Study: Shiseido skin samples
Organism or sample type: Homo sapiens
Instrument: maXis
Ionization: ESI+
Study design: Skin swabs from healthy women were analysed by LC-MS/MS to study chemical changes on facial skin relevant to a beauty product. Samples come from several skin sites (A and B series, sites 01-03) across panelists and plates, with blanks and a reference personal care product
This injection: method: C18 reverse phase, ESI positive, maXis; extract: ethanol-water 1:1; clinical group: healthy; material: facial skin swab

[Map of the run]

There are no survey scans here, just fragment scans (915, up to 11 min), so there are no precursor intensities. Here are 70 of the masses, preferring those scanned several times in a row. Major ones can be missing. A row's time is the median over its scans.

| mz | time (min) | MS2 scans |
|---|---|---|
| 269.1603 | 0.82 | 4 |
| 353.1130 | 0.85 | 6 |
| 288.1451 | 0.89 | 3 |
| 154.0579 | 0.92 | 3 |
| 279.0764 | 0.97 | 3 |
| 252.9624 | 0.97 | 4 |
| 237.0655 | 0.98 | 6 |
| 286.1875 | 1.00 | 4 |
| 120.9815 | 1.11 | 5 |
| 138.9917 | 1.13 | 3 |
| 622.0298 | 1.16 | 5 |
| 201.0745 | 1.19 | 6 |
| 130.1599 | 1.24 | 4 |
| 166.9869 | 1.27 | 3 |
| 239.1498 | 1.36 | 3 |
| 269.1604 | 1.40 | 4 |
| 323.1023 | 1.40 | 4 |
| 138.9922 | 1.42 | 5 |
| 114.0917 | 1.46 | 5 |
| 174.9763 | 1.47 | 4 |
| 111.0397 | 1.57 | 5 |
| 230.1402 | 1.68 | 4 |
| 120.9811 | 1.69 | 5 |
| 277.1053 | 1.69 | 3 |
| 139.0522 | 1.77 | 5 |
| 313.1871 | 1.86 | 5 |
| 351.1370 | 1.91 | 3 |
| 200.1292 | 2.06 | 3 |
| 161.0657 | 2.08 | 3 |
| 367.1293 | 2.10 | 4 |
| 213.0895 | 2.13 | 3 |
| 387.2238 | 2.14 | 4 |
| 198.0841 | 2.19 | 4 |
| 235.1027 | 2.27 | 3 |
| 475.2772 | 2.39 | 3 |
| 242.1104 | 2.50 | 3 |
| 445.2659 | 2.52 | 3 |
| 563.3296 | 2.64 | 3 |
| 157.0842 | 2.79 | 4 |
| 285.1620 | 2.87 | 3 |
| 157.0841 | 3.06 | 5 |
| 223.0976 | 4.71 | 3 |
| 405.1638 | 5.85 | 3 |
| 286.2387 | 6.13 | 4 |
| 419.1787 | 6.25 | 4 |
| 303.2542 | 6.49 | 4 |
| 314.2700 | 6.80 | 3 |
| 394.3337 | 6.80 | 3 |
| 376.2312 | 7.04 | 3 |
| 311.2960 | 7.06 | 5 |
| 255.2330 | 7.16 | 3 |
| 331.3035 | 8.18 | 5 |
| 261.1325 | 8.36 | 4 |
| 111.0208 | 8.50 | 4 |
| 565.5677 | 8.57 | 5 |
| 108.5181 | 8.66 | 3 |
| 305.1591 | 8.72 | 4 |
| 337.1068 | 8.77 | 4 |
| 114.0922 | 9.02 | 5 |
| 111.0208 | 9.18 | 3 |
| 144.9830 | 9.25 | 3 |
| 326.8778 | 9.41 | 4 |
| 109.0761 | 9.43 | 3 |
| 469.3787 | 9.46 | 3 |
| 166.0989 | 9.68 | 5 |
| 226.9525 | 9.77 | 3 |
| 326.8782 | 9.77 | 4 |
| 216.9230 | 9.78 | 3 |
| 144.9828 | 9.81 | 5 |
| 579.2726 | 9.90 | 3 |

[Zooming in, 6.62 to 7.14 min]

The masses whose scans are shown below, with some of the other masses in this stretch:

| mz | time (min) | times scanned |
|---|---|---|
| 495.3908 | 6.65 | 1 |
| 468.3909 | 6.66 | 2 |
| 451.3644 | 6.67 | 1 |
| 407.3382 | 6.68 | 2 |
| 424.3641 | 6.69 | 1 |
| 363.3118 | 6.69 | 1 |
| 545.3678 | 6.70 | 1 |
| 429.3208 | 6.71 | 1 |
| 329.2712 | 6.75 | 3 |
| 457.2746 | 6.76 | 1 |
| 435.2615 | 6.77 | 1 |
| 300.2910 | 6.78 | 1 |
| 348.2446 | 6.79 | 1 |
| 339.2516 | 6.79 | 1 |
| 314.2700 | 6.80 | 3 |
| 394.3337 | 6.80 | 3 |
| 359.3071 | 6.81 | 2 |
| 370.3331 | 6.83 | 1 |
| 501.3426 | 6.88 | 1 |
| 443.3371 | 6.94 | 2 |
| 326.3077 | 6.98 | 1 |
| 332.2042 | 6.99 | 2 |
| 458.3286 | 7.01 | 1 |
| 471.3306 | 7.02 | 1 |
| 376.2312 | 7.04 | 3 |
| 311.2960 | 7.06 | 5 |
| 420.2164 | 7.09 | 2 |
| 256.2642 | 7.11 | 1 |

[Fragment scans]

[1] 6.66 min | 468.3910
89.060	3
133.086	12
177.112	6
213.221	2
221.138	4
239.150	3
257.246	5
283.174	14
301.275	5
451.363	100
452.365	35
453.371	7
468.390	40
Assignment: [M+NH4]+ of C24H50O7; a weak lead is Hexaethylene glycol monododecyl ether, CCCCCCCCCCCCOCCOCCOCCOCCOCCOCCO or something close to it. Estimated probability 0.70.
Fragment ions:
- 257.246 = C16H33O2+
- 283.174 = C12H27O7+ loss of C12H27N
- 451.363 = C24H51O7+ loss of NH3
- 468.390 = C24H54NO7+ (precursor)

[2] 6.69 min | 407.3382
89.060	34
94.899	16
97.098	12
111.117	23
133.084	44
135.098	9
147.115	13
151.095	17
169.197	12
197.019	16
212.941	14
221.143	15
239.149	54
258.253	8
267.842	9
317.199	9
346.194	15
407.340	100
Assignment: [M+H]+ of C22H46O6; a weak lead is Laureth-5, CCCCCCCCCCCCOCCOCCOCCOCCOCCO or something close to it.

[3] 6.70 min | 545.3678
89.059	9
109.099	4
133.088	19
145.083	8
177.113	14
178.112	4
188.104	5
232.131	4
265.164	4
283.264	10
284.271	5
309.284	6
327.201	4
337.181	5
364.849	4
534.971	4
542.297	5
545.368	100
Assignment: Small ions: 89.059 C4H9O2+. Commonly read as 89.059 (polyethylene glycol unit), though other structures fit.

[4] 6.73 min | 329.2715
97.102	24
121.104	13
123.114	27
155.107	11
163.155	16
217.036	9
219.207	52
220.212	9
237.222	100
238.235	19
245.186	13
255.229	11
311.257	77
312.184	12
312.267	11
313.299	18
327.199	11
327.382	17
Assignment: A weak lead: MG 16:1, C19H36O4, [M+H]+. Estimated probability 0.58.
Fragment ions:
- 97.102 = C7H13+
- 155.107 = C9H15O2+ loss of C10H22O2
- 237.222 = C16H29O+ loss of C3H8O3
- 311.257 = C19H35O3+ loss of H2O

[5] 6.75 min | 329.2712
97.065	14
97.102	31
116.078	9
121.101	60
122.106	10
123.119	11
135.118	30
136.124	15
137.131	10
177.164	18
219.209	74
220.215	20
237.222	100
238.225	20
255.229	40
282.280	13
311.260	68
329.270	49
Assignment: Probably MG 16:1, C19H36O4, as [M+H]+. Estimated probability 0.80.
Fragment ions:
- 97.065 = C6H9O+
- 97.102 = C7H13+
- 121.101 = C9H13+
- 135.118 = C10H15+
- 137.131 = C10H17+ loss of C9H20O4
- 177.164 = C13H21+
- 219.209 = C16H27+
- 237.222 = C16H29O+ loss of C3H8O3
- 311.260 = C19H35O3+ loss of H2O
- 329.270 = C19H37O4+ (precursor)

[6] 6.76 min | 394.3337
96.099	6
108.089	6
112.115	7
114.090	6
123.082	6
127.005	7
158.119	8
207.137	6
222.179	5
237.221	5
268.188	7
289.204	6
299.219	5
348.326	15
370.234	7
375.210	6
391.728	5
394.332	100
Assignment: Ion formula probably C24H44NO3+.

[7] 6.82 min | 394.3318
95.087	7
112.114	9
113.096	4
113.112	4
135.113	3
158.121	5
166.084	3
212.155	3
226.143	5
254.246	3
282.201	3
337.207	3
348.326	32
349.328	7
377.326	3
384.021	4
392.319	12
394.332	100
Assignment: Ion formula probably C24H44NO3+. Estimated probability 0.79.
Fragment ions:
- 95.087 = C7H11+
- 113.096 = C7H13O+
- 226.143 = C12H20NO3+ loss of C12H24
- 254.246 = C16H32NO+ loss of C8H12O2
- 348.326 = C23H42NO+ loss of CH2O2
- 394.332 = C24H44NO3+ (precursor)

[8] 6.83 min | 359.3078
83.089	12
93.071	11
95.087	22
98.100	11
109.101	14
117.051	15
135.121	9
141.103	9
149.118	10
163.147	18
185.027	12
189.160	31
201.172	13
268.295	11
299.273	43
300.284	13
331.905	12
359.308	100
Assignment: Ion formula probably C23H39N2O+. This scan alone may not settle the call.

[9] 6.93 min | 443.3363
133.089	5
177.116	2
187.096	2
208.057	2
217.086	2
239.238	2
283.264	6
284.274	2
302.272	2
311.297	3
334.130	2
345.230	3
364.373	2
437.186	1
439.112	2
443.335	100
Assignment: Ion formula C23H48NaO6+; adduct and structure open. Another ion of the same compound would help confirm this.

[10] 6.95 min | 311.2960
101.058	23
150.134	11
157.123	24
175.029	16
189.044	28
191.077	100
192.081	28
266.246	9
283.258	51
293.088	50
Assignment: Ion formula probably C20H39O2+. This scan alone may not settle the call.

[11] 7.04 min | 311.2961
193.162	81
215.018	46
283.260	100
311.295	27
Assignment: Ion formula probably C20H39O2+. Some main peaks are unassigned, so the spectrum may be mixed.

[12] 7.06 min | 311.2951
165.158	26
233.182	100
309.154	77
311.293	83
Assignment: Ion formula probably C20H39O2+. This scan alone may not settle the call.

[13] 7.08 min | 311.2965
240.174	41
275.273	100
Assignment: Ion formula probably C20H39O2+. This scan alone may not settle the call. Estimated probability 0.77.
Fragment ions:
- 275.273 = C20H35+ loss of 2 H2O
Ranked candidates for C20H38O2 [M+H]+:
- oleyl acetate, CCCCCCCCC=CCCCCCCCCOC(C)=O (8%)
- 2-methylpropyl (Z)-hexadec-11-enoate, CCCCC=CCCCCCCCCCC(=O)OCC(C)C (3%)
- Vaccenyl acetate, CCCCCCC=CCCCCCCCCCCOC(C)=O (3%)
- not listed (86%)

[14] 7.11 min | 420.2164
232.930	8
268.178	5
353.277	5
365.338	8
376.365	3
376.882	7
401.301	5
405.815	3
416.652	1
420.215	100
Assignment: Ion formula C24H31NNaO4+; adduct and structure open. Another ion of the same compound would help confirm this.

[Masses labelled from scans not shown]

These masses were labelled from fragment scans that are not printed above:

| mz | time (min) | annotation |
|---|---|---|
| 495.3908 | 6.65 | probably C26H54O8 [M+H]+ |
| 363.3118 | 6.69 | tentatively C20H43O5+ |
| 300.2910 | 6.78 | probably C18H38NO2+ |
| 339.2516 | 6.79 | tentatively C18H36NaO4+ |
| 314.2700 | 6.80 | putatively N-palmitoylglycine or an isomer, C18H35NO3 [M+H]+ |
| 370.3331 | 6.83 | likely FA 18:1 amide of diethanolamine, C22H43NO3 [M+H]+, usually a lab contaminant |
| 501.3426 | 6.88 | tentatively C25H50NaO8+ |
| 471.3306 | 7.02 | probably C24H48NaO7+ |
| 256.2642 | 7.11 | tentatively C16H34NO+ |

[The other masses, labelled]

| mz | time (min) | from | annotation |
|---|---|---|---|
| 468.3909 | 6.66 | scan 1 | tentatively Hexaethylene glycol monododecyl ether or an isomer, C24H50O7 [M+NH4]+, usually a lab contaminant |
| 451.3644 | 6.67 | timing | probably [M+H]+ of the molecule that gives 468.3909 (tentatively Hexaethylene glycol monododecyl ether or an isomer), usually a lab contaminant |
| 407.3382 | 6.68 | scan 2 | tentatively Laureth-5 or an isomer, C22H46O6 [M+H]+, usually a lab contaminant |
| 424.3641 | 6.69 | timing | probably [M+NH4]+ of the molecule that gives 407.3382 (tentatively Laureth-5 or an isomer), usually a lab contaminant |
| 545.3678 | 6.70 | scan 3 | unknown |
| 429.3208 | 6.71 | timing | probably [M+Na]+ of the molecule that gives 407.3382 (tentatively Laureth-5 or an isomer), usually a lab contaminant |
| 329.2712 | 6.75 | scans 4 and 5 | likely MG 16:1, C19H36O4 [M+H]+ |
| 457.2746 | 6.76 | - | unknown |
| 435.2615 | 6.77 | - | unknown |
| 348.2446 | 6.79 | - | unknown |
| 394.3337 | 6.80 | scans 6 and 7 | tentatively C24H44NO3+ |
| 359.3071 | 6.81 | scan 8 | tentatively C23H39N2O+ |
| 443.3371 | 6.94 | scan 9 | probably C23H48NaO6+ |
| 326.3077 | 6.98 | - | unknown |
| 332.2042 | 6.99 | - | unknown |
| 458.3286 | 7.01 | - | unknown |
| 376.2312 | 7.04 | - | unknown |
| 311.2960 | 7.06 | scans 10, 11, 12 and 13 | tentatively C20H39O2+ |
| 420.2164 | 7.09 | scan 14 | probably C24H31NNaO4+ |

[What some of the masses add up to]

- At 6.66 min, 2 masses probably come from one molecule, tentatively Hexaethylene glycol monododecyl ether or an isomer (C24H50O7), usually a lab contaminant: 468.3909 [M+NH4]+ and 451.3644 [M+H]+.
- At 6.68 min, 3 masses probably come from one molecule, tentatively Laureth-5 or an isomer (C22H46O6), usually a lab contaminant: 407.3382 [M+H]+, 429.3208 [M+Na]+ and 424.3641 [M+NH4]+.